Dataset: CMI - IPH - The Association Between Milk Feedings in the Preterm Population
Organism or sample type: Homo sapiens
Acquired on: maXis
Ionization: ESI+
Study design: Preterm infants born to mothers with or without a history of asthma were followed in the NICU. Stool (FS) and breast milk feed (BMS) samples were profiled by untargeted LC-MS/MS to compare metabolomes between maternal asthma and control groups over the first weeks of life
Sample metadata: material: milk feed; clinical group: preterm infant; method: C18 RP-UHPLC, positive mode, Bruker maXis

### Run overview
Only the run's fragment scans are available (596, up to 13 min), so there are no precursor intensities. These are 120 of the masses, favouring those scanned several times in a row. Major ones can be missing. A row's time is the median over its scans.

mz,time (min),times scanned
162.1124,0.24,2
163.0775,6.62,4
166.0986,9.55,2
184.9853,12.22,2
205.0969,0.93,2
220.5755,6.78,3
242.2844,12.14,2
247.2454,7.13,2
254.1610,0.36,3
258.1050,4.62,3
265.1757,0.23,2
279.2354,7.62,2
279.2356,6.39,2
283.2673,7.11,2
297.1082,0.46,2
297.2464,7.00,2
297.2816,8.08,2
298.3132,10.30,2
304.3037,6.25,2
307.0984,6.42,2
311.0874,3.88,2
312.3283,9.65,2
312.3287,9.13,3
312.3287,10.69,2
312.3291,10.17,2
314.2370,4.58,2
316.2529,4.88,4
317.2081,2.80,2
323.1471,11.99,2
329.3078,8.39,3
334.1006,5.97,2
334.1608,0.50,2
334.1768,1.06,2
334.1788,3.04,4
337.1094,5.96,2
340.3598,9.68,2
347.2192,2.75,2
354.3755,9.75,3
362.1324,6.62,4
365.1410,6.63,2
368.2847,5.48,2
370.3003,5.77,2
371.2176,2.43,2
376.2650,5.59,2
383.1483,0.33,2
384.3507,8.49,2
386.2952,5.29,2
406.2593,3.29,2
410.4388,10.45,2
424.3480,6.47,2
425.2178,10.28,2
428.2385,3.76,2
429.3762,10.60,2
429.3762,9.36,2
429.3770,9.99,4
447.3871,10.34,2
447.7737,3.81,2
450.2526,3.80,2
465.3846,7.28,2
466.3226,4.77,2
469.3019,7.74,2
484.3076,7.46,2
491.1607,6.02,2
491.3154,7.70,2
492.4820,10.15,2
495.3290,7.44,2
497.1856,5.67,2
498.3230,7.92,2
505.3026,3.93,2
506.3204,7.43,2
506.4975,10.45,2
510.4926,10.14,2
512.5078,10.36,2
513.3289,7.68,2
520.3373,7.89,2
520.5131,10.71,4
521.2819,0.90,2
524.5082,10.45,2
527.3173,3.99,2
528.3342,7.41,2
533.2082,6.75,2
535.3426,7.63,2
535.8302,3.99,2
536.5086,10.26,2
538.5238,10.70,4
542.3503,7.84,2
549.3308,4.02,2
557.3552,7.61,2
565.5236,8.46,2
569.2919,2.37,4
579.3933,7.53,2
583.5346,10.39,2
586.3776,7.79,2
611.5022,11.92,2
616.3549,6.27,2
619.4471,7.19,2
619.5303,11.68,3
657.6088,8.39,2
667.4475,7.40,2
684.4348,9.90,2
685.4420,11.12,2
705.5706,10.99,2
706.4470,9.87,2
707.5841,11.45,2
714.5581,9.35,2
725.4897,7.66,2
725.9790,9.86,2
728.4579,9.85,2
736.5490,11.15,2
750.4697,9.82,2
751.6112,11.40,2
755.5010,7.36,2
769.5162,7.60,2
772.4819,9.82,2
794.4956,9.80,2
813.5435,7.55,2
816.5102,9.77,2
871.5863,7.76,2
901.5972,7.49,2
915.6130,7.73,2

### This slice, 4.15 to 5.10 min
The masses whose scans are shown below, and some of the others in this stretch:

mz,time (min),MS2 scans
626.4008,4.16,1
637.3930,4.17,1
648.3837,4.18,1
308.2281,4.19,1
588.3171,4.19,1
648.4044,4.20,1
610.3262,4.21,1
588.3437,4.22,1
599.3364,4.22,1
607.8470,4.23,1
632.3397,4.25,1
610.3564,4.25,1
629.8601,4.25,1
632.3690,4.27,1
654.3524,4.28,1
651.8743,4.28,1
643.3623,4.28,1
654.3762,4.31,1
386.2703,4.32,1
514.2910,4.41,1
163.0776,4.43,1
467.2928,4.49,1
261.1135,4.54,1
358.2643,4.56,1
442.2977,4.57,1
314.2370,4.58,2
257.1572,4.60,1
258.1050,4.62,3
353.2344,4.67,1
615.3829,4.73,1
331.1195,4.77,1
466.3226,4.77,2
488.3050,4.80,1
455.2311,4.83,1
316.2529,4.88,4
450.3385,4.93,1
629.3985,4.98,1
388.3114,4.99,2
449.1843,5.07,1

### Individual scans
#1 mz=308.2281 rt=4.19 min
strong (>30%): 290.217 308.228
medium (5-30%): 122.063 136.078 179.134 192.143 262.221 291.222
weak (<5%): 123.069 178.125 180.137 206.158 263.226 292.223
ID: Neutral losses: H2O to 290.217, CH2O2 to 262.221. Formula candidates: C15H34NO3S+, score 0.11. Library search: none.

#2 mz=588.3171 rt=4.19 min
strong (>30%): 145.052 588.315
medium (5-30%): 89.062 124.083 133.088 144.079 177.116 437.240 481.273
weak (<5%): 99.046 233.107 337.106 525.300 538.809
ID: Small ions: 99.046 C5H7O2+, 89.062 C4H9O2+. Possible markers: 89.062 (polyethylene glycol unit). No formula scored well. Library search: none.

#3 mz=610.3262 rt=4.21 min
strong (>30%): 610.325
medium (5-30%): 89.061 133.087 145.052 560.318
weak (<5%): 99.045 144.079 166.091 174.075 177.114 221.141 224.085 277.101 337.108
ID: Small ions: 89.061 C4H9O2+. Possible markers: 89.061 (polyethylene glycol unit). No formula scored well. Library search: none.

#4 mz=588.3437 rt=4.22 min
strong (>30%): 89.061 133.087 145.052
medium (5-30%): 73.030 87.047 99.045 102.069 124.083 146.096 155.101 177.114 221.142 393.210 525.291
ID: Small ions: 89.061 C4H9O2+, 73.030 C3H5O2+. Possible markers: 89.061 (polyethylene glycol unit). No formula scored well. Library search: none.

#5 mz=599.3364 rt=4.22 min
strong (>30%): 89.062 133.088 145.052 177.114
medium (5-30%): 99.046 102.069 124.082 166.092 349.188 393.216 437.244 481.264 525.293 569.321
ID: Best ion formula, uncertain: C27H51O14+. (p = 0.90).
Peak assignments:
  89.062 C4H9O2+
  99.046 C5H7O2+
  133.088 C6H13O3+
  145.052 C6H9O4+
  177.114 C8H17O4+
  349.188 C16H29O8+
  393.216 C18H33O9+
  437.244 C20H37O10+
  481.264 C22H41O11+
  525.293 C24H45O12+ (loss of C3H6O2)
  569.321 C26H49O13+ (loss of CH2O)
Chance of each structure for C27H50O14 [M+H]+:
  C=CCOCCOCCOCCOCCOCCOCCOCCOCCOCCOCCOC(=O)CCC(=O)O: 0.16
  O=C(O)CCC(=O)OCCOCCOCCOCCOCCOCCOCCOCCOCCOC1CCCCO1 (in silico): 0.08
  something else: 0.76

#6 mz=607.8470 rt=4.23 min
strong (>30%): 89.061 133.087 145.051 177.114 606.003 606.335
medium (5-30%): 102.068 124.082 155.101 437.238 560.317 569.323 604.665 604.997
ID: Small ions: 89.061 C4H9O2+. Possible markers: 89.061 (polyethylene glycol unit). No formula scored well. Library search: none.

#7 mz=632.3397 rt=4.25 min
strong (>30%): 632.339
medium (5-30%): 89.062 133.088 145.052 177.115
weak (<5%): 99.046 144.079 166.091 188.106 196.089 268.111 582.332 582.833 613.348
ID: Small ions: 99.046 C5H7O2+, 89.062 C4H9O2+. Possible markers: 89.062 (polyethylene glycol unit). No formula scored well. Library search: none.

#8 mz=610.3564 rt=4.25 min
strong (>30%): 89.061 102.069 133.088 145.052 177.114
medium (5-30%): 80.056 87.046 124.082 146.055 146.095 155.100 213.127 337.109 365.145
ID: Small ions: 89.061 C4H9O2+, 87.046 C4H7O2+. Possible markers: 89.061 (polyethylene glycol unit). No formula scored well. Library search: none.

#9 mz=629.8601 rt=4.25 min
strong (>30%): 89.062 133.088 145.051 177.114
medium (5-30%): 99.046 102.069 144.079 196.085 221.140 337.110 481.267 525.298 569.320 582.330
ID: Small ions: 89.062 C4H9O2+. Possible markers: 89.062 (polyethylene glycol unit). No formula scored well. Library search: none.

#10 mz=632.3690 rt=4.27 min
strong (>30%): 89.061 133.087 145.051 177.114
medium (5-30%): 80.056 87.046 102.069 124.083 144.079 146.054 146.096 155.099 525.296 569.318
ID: Small ions: 89.061 C4H9O2+, 87.046 C4H7O2+. Possible markers: 89.061 (polyethylene glycol unit). No formula scored well. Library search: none.

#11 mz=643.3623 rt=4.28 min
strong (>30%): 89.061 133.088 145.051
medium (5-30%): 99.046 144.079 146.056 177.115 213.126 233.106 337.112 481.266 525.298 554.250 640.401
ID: Small ions: 89.061 C4H9O2+. Possible markers: 89.061 (polyethylene glycol unit). No formula scored well. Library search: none.

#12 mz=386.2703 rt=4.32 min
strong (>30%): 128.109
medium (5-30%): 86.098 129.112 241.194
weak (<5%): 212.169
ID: C19H36N3O5+; most likely C19H35N3O5 as [M+H]+. No structure assigned. (p = 0.74).
Peak assignments:
  86.098 C5H12N+
  128.109 C7H14NO+

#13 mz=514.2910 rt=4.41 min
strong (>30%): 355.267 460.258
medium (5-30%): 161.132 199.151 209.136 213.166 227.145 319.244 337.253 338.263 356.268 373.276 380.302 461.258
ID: Neutral losses: 3 H2O to 460.258. Formula candidates: C26H44NO7S+, score 0.18. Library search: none.

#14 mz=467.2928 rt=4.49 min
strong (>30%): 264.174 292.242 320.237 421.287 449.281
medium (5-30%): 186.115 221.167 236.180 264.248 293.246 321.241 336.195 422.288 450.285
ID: Best ion formula, uncertain: C23H39N4O6+. (p = 0.56).
Peak assignments:
  186.115 C9H16NO3+
  221.167 C13H21N2O+
  264.174 C14H22N3O2+
  292.242 C17H30N3O+
  320.237 C18H30N3O2+
  421.287 C22H37N4O4+ (loss of CH2O2)
  449.281 C23H37N4O5+ (loss of H2O)

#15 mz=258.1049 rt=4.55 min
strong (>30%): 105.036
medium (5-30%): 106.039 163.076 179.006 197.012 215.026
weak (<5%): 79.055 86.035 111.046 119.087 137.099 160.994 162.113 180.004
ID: Likely calcium adduct ion: CaC10H20NO4+. (p = 0.52)

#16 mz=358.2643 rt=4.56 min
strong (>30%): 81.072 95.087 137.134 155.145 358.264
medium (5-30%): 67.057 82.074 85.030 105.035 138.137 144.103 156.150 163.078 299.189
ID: C19H36NO5+; most likely C19H35NO5 as [M+H]+. No structure assigned. (p = 0.79).
Peak assignments:
  81.072 C6H9+
  85.030 C4H5O2+
  95.087 C7H11+
  105.035 C7H5O+
  137.134 C10H17+
  144.103 C7H14NO2+
  155.145 C10H19O+
  163.078 C10H11O2+
  299.189 C16H27O5+ (loss of C3H9N)
  358.264 C19H36NO5+ (precursor)

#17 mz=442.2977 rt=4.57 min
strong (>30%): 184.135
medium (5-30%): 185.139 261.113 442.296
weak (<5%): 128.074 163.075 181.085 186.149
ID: Best ion formula, uncertain: C22H40N3O6+. (p = 0.55). Likely class: Carboxylic acids and derivatives.
Peak assignments:
  184.135 C10H18NO2+
  442.296 C22H40N3O6+ (precursor)

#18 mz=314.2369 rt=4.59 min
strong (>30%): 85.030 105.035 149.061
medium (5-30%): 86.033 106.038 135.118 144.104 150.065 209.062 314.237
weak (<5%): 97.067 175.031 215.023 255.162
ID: Composition C17H32NO4+; not identified further. This scan alone may not settle the call. (p = 0.91).
Peak assignments:
  85.030 C4H5O2+
  97.067 C6H9O+
  105.035 C7H5O+
  135.118 C10H15+
  144.104 C7H14NO2+
  149.061 C9H9O2+
  255.162 C14H23O4+ (loss of C3H9N)
  314.237 C17H32NO4+ (precursor)

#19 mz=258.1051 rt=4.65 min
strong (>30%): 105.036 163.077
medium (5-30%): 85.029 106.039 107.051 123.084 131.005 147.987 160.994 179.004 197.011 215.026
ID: Likely calcium adduct ion: CaC10H20NO4+. (p = 0.52)

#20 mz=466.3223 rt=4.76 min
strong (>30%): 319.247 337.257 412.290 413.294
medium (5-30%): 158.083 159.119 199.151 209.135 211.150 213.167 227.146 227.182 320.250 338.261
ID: [M+H]+ of C26H43NO6; best candidate, uncertain: glycocholic acid, CC(CCC(=O)NCC(=O)O)C1CCC2C3C(O)CC4CC(O)CCC4(C)C3CC(O)C12C. (p = 0.69). Likely class: Steroids and steroid derivatives.
Peak assignments:
  158.083 C7H12NO3+
  159.119 C12H15+
  199.151 C15H19+
  209.135 C16H17+
  211.150 C16H19+
  213.167 C16H21+
  227.146 C16H19O+
  227.182 C17H23+
  412.290 C26H38NO3+ (loss of 3 H2O)
Chance of each structure for C26H43NO6 [M+H]+:
  glycocholic acid, CC(CCC(=O)NCC(=O)O)C1CCC2C3C(O)CC4CC(O)CCC4(C)C3CC(O)C12C: 0.69
  CC(CCC(=O)NCC(=O)O)C1CCC2C3(O)CCC4CC(O)CCC4(C)C3CC(O)C12C: 0.06
  something else: 0.25

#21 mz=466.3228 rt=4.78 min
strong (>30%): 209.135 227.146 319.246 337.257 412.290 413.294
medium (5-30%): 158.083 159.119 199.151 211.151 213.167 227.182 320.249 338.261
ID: [M+H]+ of C26H43NO6, probably glycocholic acid, CC(CCC(=O)NCC(=O)O)C1CCC2C3C(O)CC4CC(O)CCC4(C)C3CC(O)C12C. (p = 0.89).
Peak assignments:
  158.083 C7H12NO3+ (piece *C(C)CCC(=O)NCC(=O)O)
  159.119 C12H15+
  199.151 C15H19+
  209.135 C16H17+
  211.151 C16H19+
  213.167 C16H21+
  227.146 C16H19O+
  227.182 C17H23+
  412.290 C26H38NO3+ (loss of 3 H2O)
Chance of each structure for C26H43NO6 [M+H]+:
  glycocholic acid, CC(CCC(=O)NCC(=O)O)C1CCC2C3C(O)CC4CC(O)CCC4(C)C3CC(O)C12C: 0.89
  something else: 0.11

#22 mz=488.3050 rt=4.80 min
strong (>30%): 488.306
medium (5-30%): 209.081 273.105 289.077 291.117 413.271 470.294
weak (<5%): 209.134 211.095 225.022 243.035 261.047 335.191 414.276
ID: Appears at about the same time as scan 21, and together they fit one molecule, C26H43NO6, as [M+H]+ there and [M+Na]+ here. [M+Na]+ of C26H43NO6, probably glycocholic acid, CC(CCC(=O)NCC(=O)O)C1CCC2C3C(O)CC4CC(O)CCC4(C)C3CC(O)C12C. (p = 0.83). Likely class: Steroids and steroid derivatives. This ion alone may not settle the call.
Peak assignments:
  209.134 C16H17+
  470.294 C26H41NNaO5+ (loss of H2O)
  488.306 C26H43NNaO6+ (precursor)

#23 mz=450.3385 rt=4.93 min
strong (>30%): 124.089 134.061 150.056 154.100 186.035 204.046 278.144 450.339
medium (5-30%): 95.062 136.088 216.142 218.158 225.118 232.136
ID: Small ions: 95.062 C5H7N2+. No formula scored well. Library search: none.

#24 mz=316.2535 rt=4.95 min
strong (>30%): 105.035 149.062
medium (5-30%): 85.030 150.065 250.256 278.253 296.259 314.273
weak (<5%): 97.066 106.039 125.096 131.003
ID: Best ion formula, uncertain: C17H34NO4+. (p = 0.89). Likely class: Fatty Acyls. This scan alone may not settle the call.
Peak assignments:
  85.030 C4H5O2+
  105.035 C7H5O+
  149.062 C9H9O2+

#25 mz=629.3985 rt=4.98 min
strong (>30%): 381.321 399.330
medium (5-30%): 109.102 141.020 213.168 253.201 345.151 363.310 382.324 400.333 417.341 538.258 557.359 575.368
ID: C33H57O11+; most likely C33H56O11 as [M+H]+. No structure assigned.

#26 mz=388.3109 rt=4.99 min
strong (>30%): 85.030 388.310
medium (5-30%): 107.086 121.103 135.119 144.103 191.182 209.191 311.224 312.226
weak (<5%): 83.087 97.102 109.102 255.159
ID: Tentatively the lipid CAR 14:0;O (C21H41NO5, [M+H]+). (p = 0.81).
Peak assignments:
  83.087 C6H11+
  85.030 C4H5O2+
  97.102 C7H13+
  107.086 C8H11+
  109.102 C8H13+
  121.103 C9H13+
  135.119 C10H15+
  144.103 C7H14NO2+
  191.182 C14H23+
  209.191 C14H25O+
  311.224 C18H31O4+
  388.310 C21H42NO5+ (precursor)

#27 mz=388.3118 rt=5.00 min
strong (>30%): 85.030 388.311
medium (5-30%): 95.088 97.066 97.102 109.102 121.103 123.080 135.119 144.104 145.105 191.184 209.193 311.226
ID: Tentatively the lipid CAR 14:0;O (C21H41NO5, [M+H]+). This scan alone may not settle the call. (p = 0.70).
Peak assignments:
  85.030 C4H5O2+
  95.088 C7H11+
  97.066 C6H9O+
  97.102 C7H13+
  109.102 C8H13+
  121.103 C9H13+
  123.080 C8H11O+
  135.119 C10H15+
  144.104 C7H14NO2+
  209.193 C14H25O+
  311.226 C18H31O4+
  388.311 C21H42NO5+ (precursor)

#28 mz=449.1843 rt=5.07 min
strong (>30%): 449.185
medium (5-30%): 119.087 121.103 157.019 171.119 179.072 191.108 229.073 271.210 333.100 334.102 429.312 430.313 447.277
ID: Best ion formula, uncertain: C21H30NaO9+. This scan alone may not settle the call. (p = 0.70).
Peak assignments:
  119.087 C9H11+
  121.103 C9H13+
  171.119 C13H15+
  179.072 C10H11O3+
  191.108 C12H15O2+
  229.073 C10H13O6+
  333.100 C15H18NaO7+
  449.185 C21H30NaO9+ (precursor)

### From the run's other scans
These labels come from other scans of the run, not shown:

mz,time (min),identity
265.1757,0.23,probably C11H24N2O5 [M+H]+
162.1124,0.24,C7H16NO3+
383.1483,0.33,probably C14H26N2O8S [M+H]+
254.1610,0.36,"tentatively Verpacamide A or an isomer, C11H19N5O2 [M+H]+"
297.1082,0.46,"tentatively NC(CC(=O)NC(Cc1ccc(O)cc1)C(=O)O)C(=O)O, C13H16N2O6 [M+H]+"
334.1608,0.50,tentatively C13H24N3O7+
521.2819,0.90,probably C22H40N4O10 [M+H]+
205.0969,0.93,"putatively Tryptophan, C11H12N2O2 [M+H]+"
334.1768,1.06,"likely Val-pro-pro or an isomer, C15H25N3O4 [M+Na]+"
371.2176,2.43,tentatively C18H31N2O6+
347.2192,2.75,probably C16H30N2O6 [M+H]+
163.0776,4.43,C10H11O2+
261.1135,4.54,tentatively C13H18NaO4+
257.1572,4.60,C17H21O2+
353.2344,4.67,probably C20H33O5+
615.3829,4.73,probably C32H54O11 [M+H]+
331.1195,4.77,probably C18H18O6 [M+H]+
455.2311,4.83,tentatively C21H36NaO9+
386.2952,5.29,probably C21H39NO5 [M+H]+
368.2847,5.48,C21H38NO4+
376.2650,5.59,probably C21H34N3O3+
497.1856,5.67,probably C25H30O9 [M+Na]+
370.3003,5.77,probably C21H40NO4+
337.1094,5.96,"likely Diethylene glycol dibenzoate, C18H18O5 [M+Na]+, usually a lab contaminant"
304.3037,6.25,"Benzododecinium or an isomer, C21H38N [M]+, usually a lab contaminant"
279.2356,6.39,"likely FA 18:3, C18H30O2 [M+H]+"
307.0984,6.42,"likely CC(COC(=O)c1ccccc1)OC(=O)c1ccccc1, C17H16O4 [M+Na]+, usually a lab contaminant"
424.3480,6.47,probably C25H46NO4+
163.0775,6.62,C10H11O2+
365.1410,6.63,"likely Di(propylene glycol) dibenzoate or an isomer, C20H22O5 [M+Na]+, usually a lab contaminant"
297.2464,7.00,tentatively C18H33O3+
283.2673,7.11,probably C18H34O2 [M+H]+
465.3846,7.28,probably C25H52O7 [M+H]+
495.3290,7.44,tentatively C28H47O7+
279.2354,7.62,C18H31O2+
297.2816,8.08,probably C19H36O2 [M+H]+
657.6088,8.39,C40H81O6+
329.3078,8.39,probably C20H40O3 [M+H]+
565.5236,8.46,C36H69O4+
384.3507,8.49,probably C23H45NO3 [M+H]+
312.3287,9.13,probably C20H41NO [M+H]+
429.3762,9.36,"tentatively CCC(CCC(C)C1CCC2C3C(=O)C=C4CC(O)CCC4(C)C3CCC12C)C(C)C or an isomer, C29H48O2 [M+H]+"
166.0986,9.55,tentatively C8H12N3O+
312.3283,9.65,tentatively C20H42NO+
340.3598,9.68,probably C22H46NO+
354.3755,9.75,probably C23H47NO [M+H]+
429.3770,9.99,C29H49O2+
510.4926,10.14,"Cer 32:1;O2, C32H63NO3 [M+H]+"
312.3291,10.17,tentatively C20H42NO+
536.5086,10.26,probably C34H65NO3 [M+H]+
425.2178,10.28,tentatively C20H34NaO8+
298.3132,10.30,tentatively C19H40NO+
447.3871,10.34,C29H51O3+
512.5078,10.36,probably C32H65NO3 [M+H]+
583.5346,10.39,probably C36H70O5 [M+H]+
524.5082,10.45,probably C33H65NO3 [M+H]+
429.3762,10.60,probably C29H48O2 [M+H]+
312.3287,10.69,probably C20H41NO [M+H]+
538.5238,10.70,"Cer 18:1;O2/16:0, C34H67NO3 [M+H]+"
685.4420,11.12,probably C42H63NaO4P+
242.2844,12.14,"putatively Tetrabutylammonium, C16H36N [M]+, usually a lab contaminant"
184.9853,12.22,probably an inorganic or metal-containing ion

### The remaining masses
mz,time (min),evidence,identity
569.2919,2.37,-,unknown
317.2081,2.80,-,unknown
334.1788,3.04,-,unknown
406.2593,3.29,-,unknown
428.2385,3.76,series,"probably an ethoxylated polymer, in a series 44.026 Da apart in neutral mass"
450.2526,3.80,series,"probably an ethoxylated polymer, in a series 44.026 Da apart in neutral mass"
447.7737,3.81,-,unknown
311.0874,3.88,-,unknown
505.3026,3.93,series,"probably an ethoxylated polymer, in a series 44.026 Da apart in neutral mass"
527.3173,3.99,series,"probably an ethoxylated polymer, in a series 44.026 Da apart in neutral mass"
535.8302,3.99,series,"probably an ethoxylated polymer, in a series 44.026 Da apart in neutral mass"
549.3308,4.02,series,"probably an ethoxylated polymer, in a series 44.026 Da apart in neutral mass"
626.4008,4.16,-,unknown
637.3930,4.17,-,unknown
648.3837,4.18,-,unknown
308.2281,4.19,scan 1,unknown
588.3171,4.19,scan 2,unknown
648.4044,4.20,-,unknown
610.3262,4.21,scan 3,unknown
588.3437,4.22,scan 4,unknown
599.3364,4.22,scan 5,tentatively C27H51O14+
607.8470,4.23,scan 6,unknown
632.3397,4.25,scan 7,unknown
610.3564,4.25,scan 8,unknown
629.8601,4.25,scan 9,unknown
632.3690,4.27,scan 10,unknown
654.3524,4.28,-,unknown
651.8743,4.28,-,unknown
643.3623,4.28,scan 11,unknown
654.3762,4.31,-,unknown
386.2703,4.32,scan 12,probably C19H35N3O5 [M+H]+
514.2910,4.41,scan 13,unknown
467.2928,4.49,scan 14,tentatively C23H39N4O6+
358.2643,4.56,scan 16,probably C19H35NO5 [M+H]+
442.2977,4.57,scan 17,tentatively C22H40N3O6+
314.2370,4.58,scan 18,probably C17H32NO4+
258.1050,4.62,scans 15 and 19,probably a calcium adduct ion
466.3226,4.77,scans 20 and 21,"likely glycocholic acid, C26H43NO6 [M+H]+"
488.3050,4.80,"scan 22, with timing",probably [M+Na]+ of the molecule that gives 466.3226 (likely glycocholic acid)
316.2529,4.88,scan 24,tentatively C17H34NO4+
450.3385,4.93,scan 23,unknown
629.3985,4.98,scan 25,probably C33H56O11 [M+H]+
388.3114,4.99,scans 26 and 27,"tentatively CAR 14:0;O, C21H41NO5 [M+H]+"
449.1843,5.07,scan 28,tentatively C21H30NaO9+
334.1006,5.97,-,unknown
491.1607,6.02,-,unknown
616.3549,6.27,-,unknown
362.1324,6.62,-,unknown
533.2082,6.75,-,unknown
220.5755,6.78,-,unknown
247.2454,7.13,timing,probably [M+H-2H2O]+ of the molecule that gives 283.2673 (C18H34O2)
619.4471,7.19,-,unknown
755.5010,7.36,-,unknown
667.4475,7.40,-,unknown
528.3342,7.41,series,"probably an ethoxylated polymer, in a series 44.026 Da apart in neutral mass"
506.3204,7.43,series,"probably an ethoxylated polymer, in a series 44.026 Da apart in neutral mass"
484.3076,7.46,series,"probably an ethoxylated polymer, in a series 44.026 Da apart in neutral mass"
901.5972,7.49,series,"probably an ethoxylated polymer, in a series 44.026 Da apart in neutral mass"
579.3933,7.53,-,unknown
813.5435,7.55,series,"probably an ethoxylated polymer, in a series 44.026 Da apart in neutral mass"
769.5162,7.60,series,"probably an ethoxylated polymer, in a series 44.026 Da apart in neutral mass"
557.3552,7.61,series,"probably an ethoxylated polymer, in a series 44.026 Da apart in neutral mass"
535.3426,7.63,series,"probably an ethoxylated polymer, in a series 44.026 Da apart in neutral mass"
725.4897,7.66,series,"probably an ethoxylated polymer, in a series 44.026 Da apart in neutral mass"
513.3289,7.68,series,"probably an ethoxylated polymer, in a series 44.026 Da apart in neutral mass"
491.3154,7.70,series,"probably an ethoxylated polymer, in a series 44.026 Da apart in neutral mass"
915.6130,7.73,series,"probably an ethoxylated polymer, in a series 44.026 Da apart in neutral mass"
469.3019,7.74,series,"probably an ethoxylated polymer, in a series 44.026 Da apart in neutral mass"
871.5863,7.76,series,"probably an ethoxylated polymer, in a series 44.026 Da apart in neutral mass"
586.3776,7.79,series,"probably an ethoxylated polymer, in a series 44.026 Da apart in neutral mass"
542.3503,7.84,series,"probably an ethoxylated polymer, in a series 44.026 Da apart in neutral mass"
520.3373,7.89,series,"probably an ethoxylated polymer, in a series 44.026 Da apart in neutral mass"
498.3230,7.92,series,"probably an ethoxylated polymer, in a series 44.026 Da apart in neutral mass"
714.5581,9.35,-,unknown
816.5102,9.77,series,"probably an ethoxylated polymer, in a series 44.026 Da apart in neutral mass"
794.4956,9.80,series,"probably an ethoxylated polymer, in a series 44.026 Da apart in neutral mass"
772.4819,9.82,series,"probably an ethoxylated polymer, in a series 44.026 Da apart in neutral mass"
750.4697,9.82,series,"probably an ethoxylated polymer, in a series 44.026 Da apart in neutral mass"
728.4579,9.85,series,"probably an ethoxylated polymer, in a series 44.026 Da apart in neutral mass"
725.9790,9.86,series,"probably an ethoxylated polymer, in a series 44.026 Da apart in neutral mass"
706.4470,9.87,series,"probably an ethoxylated polymer, in a series 44.026 Da apart in neutral mass"
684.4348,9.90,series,"probably an ethoxylated polymer, in a series 44.026 Da apart in neutral mass"
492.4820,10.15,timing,probably [M+H-H2O]+ of the molecule that gives 510.4926 (Cer 32:1;O2)
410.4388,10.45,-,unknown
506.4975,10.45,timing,probably [M+H-H2O]+ of the molecule that gives 524.5082 (C33H65NO3)
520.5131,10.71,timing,probably [M+H-H2O]+ of the molecule that gives 538.5238 (Cer 18:1;O2/16:0)
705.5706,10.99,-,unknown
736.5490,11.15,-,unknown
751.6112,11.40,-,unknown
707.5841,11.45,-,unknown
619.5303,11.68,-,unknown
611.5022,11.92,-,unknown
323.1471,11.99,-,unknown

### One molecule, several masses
- At 4.77 min, 2 masses probably come from one molecule, likely glycocholic acid (C26H43NO6): 466.3226 [M+H]+ and 488.3050 [M+Na]+.
- At 7.11 min, 2 masses probably come from one molecule, C18H34O2: 283.2673 [M+H]+ and 247.2454 [M+H-2H2O]+.
- At 10.14 min, 2 masses probably come from one molecule, Cer 32:1;O2 (C32H63NO3): 510.4926 [M+H]+ and 492.4820 [M+H-H2O]+.
- At 10.45 min, 2 masses probably come from one molecule, C33H65NO3: 524.5082 [M+H]+ and 506.4975 [M+H-H2O]+.
- At 10.70 min, 2 masses probably come from one molecule, Cer 18:1;O2/16:0 (C34H67NO3): 538.5238 [M+H]+ and 520.5131 [M+H-H2O]+.